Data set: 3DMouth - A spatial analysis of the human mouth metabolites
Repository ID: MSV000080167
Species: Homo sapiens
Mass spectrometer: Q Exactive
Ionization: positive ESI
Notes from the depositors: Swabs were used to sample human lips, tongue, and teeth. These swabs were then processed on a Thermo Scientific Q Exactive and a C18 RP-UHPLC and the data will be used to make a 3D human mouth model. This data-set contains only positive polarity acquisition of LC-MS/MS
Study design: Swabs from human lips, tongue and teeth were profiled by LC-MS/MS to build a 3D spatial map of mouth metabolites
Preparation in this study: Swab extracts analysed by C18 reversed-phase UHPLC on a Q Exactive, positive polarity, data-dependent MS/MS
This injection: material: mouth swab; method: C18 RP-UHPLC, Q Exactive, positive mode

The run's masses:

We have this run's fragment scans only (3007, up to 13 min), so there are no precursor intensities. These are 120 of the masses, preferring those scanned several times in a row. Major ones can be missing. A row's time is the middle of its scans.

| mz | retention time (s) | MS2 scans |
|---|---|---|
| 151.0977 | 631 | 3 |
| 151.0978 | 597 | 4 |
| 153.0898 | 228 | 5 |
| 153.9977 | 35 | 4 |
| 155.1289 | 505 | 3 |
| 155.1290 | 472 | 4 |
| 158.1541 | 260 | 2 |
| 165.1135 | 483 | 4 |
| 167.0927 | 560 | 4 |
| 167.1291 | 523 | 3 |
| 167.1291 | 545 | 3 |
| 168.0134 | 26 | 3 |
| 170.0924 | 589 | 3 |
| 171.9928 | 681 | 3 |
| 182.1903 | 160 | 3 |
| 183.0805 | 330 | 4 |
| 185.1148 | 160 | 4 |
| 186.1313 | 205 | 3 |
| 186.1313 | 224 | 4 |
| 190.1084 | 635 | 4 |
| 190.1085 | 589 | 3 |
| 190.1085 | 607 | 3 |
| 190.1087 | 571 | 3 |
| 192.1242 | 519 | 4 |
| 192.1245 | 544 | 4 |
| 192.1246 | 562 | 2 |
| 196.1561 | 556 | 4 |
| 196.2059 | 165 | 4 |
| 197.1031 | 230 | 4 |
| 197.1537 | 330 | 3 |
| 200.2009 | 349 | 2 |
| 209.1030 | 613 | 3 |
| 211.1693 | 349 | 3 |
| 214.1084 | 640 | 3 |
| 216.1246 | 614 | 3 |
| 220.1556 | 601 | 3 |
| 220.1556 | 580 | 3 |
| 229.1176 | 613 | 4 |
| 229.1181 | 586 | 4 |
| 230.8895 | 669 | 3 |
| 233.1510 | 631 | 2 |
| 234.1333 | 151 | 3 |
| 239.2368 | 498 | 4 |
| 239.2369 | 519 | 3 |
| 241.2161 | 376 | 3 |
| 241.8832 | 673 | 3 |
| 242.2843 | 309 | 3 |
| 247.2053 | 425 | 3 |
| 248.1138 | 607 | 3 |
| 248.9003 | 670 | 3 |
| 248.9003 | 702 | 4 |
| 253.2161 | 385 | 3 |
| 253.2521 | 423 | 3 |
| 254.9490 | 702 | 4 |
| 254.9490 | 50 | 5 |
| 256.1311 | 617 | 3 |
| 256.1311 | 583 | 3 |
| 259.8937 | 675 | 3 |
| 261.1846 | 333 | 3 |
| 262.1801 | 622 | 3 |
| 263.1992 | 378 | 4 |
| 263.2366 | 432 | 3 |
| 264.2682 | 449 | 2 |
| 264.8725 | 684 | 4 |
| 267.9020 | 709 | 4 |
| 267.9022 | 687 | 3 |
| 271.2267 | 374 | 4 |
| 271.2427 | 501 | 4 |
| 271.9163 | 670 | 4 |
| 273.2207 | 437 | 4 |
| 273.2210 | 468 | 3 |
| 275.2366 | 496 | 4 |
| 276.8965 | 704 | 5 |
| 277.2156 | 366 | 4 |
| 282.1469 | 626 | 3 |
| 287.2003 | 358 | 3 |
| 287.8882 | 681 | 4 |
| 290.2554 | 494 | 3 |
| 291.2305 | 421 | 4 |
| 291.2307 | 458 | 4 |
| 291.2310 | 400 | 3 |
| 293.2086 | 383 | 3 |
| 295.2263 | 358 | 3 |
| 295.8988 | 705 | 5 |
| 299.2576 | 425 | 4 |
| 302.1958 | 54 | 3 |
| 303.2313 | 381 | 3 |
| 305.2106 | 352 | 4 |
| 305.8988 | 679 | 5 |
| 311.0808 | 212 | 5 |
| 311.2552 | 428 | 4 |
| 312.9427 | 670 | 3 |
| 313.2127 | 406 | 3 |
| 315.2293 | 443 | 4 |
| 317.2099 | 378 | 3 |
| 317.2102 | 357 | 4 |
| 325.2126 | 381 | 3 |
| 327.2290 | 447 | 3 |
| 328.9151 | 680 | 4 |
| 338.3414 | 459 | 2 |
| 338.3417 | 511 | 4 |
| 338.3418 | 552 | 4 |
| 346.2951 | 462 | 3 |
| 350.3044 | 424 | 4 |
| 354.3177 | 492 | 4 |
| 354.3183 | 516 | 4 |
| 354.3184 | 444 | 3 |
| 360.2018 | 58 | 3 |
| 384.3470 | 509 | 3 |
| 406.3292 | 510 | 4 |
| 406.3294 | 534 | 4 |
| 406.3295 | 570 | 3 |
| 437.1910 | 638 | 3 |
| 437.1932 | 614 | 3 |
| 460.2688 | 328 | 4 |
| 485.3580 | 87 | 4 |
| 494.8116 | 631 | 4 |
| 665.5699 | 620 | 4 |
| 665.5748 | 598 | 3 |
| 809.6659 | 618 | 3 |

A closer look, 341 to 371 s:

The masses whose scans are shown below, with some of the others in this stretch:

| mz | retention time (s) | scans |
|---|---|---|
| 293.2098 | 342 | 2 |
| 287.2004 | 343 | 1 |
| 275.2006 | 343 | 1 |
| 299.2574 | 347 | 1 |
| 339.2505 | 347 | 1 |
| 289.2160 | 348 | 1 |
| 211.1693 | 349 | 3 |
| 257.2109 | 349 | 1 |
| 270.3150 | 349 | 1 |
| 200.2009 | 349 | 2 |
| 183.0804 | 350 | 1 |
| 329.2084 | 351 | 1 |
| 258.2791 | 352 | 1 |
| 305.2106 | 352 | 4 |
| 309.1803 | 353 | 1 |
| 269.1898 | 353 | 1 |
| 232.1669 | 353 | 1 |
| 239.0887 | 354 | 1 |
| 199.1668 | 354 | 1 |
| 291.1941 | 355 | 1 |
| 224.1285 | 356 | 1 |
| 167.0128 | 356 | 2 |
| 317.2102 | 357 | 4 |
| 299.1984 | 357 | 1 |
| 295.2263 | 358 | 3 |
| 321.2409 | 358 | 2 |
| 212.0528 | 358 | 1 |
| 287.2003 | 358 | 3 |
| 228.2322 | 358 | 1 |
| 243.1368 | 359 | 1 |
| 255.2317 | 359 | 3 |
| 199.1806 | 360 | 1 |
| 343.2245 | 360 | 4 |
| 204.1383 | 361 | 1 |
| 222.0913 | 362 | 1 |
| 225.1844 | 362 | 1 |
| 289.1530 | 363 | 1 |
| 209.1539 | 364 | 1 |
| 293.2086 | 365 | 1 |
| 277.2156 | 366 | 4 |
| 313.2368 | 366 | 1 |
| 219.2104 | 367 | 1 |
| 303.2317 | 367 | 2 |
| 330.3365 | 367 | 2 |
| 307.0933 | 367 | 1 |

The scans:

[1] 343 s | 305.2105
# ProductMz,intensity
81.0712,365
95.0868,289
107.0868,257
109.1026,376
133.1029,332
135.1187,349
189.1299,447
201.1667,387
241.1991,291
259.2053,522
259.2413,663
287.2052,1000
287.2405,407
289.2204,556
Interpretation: Losses from the precursor: CH2O2 to 259.2053. By mass alone: 107.0868 C8H11+.

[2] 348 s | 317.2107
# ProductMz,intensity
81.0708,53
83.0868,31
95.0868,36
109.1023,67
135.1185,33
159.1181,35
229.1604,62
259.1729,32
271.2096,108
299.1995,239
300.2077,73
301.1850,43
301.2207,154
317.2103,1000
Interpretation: Ion formula C20H29O3+; adduct and structure open.

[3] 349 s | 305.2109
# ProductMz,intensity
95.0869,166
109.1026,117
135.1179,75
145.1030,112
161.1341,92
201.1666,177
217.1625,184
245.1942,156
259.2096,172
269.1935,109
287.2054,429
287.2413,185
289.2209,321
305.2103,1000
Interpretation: Ion formula C19H29O3+; adduct and structure open.

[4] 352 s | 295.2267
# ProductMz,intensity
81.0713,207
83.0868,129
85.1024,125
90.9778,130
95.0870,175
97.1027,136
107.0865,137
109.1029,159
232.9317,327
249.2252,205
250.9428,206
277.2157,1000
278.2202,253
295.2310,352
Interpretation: Ion formula C18H31O3+; adduct and structure open.

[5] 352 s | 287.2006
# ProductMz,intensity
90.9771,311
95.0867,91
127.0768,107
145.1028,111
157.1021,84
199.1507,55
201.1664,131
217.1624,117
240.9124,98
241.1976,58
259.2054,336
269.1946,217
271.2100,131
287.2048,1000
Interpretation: By mass alone: 157.1021 C12H13+, 95.0867 C7H11+.

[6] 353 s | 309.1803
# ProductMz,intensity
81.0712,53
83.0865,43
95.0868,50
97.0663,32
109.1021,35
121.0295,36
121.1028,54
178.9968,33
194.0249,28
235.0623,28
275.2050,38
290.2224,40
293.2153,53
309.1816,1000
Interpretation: Tentative composition C16H25N2O4+. A better scan would help confirm this.

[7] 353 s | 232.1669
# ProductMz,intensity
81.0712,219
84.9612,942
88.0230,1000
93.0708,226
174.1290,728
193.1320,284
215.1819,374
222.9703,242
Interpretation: By mass alone: 93.0708 C7H9+.

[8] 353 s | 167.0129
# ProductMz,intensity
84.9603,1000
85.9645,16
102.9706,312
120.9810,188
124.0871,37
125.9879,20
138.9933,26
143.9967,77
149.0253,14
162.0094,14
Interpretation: Reads as inorganic or metal-containing ion. Estimated probability 0.80.

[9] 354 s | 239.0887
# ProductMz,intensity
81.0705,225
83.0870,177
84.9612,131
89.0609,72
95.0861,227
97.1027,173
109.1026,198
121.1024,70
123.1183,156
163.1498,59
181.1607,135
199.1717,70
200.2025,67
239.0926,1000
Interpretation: By mass alone: 95.0861 C7H11+, 81.0705 C6H9+.

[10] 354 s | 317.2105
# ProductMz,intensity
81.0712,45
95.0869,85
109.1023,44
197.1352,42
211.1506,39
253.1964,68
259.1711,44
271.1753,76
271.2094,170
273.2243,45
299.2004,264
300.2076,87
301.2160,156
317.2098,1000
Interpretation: Losses from the precursor: H2O to 299.2004, CH2O2 + H2O to 253.1964. By mass alone: 109.1023 C8H13+.

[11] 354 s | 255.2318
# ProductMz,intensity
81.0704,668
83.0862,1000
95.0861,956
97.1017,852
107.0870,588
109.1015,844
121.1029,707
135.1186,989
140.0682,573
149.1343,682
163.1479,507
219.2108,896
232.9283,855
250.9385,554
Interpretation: Ion formula C16H31O2+; adduct and structure open. A better scan would help confirm this. Much of the strong signal is not assigned to this ion.

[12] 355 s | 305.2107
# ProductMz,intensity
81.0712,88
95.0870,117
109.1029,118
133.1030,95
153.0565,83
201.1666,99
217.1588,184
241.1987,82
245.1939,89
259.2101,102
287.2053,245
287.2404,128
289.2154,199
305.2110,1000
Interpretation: Ion formula C19H29O3+; adduct and structure open.

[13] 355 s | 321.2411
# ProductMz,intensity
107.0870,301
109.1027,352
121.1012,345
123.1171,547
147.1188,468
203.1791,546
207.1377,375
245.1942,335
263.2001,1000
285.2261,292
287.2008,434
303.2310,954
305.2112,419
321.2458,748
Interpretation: Losses from the precursor: H2O to 303.2310. By mass alone: 123.1171 C9H15+, 121.1012 C9H13+.

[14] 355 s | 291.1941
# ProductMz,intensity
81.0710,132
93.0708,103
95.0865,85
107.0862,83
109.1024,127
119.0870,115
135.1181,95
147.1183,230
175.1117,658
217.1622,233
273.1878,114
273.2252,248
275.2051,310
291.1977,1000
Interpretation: Ion formula C18H27O3+; adduct and structure open. A better scan would help confirm this. Estimated probability 0.96.
Fragment ions: 81.0710 C6H9+; 93.0708 C7H9+; 95.0865 C7H11+; 107.0862 C8H11+; 109.1024 C8H13+; 135.1181 C10H15+; 147.1183 C11H15+; 175.1117 C12H15O+; 291.1977 C18H27O3+ precursor

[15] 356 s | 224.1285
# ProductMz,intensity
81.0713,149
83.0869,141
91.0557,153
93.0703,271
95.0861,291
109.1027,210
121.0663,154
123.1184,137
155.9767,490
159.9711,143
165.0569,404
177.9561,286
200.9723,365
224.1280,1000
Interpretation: Tentative composition C12H18NO3+.

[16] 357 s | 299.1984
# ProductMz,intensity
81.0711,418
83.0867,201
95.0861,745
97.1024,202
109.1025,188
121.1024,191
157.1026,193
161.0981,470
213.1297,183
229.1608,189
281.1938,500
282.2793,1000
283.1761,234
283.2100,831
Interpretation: By mass alone: 121.1024 C9H13+, 95.0861 C7H11+.

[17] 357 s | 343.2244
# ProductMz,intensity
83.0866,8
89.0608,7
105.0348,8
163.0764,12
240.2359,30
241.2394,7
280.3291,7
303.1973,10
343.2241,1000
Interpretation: Ion formula C20H32NaO3+; adduct and structure open.

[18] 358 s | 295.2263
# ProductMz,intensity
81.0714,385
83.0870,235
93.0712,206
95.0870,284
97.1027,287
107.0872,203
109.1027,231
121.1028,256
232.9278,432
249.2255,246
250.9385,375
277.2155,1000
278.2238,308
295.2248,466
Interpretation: Ion formula C18H31O3+; adduct and structure open.

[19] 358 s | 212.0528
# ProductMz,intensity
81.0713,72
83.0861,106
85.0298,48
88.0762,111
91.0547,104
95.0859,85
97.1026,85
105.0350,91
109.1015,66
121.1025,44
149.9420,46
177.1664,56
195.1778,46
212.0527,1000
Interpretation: By mass alone: 88.0762 C4H10NO+.

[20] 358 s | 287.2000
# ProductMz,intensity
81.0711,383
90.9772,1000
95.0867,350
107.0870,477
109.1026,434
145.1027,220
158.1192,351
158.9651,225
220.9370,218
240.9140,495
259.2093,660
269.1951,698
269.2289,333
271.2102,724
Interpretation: By mass alone: 95.0867 C7H11+.

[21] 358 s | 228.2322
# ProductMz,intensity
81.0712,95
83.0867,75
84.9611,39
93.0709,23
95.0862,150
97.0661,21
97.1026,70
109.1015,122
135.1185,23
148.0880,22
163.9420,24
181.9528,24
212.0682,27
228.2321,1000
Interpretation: Ion formula C14H30NO+; adduct and structure open. A better scan would help confirm this.

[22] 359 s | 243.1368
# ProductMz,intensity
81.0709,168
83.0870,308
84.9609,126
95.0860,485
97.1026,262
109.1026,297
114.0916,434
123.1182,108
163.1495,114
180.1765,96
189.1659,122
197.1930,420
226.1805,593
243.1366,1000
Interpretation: By mass alone: 163.1495 C12H19+, 95.0860 C7H11+, 81.0709 C6H9+.

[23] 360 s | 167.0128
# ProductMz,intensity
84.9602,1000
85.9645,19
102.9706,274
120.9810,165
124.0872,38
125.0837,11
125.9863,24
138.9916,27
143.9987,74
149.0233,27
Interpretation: Reads as inorganic or metal-containing ion. Estimated probability 0.80.

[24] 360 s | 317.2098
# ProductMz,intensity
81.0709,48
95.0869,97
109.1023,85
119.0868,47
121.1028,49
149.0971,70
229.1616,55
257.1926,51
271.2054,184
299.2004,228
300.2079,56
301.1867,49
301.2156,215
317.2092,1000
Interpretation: Ion formula C18H30NaO3+; adduct and structure open. This ion alone may not settle the call.

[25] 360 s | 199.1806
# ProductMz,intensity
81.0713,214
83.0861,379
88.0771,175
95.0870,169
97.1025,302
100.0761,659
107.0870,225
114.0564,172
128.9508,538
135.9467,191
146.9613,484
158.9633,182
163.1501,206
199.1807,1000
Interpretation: Tentative composition C11H23N2O+.

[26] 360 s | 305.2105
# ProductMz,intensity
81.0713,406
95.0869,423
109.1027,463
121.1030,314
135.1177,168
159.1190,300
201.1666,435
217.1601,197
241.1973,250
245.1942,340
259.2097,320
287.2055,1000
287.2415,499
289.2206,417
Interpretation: By mass alone: 135.1177 C10H15+.

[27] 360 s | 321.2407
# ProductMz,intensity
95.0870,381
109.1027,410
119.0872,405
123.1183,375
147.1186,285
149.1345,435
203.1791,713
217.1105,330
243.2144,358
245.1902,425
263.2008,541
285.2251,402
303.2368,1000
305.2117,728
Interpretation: Unassigned.

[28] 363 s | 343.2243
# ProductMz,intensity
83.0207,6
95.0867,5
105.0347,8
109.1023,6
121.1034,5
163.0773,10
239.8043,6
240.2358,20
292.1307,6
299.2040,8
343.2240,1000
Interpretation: Tentative composition C20H32NaO3+.

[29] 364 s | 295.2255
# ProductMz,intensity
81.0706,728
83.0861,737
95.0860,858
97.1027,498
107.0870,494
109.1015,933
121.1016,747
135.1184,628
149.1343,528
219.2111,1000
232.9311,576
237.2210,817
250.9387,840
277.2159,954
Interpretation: Losses from the precursor: H2O to 277.2159. Tentative formulas, best first: C18H31O3+, score 0.84. If C18H31O3+: assigned ions: 277.2159 C18H29O2+, 237.2210 C16H29O+, 219.2111 C16H27+, 121.1016 C9H13+, 109.1015 C8H13+, 95.0860 C7H11+, 83.0861 C6H11+, 81.0706 C6H9+.

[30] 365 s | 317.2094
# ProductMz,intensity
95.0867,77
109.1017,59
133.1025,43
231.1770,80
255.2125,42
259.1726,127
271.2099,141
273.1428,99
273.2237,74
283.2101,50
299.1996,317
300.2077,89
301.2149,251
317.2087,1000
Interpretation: Tentative composition C18H30NaO3+.

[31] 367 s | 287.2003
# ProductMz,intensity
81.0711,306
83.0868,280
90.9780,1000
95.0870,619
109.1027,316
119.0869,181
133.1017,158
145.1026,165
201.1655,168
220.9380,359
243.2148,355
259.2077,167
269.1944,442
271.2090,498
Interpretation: By mass alone: 133.1017 C10H13+.

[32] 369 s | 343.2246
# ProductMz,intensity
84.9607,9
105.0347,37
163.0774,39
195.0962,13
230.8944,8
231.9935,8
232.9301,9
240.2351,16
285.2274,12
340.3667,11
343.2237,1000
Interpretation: Tentative composition C20H32NaO3+.

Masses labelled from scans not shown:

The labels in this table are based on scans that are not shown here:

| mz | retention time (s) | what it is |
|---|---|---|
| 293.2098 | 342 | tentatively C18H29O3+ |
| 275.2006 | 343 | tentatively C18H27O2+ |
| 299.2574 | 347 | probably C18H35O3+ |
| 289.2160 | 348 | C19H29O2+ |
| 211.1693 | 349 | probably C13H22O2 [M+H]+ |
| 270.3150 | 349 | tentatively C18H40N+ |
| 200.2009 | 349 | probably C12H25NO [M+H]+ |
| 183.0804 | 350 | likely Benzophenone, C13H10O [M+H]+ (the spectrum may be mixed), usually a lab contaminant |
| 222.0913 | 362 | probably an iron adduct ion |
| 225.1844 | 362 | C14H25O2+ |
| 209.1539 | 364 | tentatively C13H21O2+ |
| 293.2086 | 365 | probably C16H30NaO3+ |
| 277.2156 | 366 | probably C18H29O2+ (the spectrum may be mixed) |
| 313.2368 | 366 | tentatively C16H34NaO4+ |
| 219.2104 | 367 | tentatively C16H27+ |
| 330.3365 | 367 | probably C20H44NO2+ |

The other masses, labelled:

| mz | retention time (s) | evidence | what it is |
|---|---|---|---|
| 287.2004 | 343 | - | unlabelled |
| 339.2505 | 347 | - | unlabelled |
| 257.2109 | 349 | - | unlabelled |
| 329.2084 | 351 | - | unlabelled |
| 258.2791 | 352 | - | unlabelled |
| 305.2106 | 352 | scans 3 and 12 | probably C19H29O3+ |
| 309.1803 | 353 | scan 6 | tentatively C16H25N2O4+ |
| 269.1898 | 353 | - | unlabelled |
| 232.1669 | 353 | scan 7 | unlabelled |
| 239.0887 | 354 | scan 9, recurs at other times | unlabelled (perhaps background, or a peak's tail) |
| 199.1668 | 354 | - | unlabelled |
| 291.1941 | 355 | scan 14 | probably C18H27O3+ |
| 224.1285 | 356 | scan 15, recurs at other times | tentatively C12H18NO3+ (perhaps background, or a peak's tail) |
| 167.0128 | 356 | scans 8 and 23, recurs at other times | probably an inorganic or metal-containing ion (perhaps background, or a peak's tail) |
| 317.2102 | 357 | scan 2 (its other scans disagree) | probably C20H29O3+ |
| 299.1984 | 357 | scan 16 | unlabelled |
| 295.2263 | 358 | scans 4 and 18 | probably C18H31O3+ |
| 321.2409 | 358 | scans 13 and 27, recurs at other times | unlabelled (perhaps background, or a peak's tail) |
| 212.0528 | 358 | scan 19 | unlabelled |
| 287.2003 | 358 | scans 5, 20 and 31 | unlabelled |
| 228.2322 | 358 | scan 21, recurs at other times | probably C14H30NO+ (perhaps background, or a peak's tail) |
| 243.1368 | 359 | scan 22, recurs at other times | unlabelled (perhaps background, or a peak's tail) |
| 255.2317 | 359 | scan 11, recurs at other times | probably C16H31O2+ (the spectrum may be mixed) (perhaps background, or a peak's tail) |
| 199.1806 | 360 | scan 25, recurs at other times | tentatively C11H23N2O+ (perhaps background, or a peak's tail) |
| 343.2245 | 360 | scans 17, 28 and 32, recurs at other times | probably C20H32NaO3+ (perhaps background, or a peak's tail) |
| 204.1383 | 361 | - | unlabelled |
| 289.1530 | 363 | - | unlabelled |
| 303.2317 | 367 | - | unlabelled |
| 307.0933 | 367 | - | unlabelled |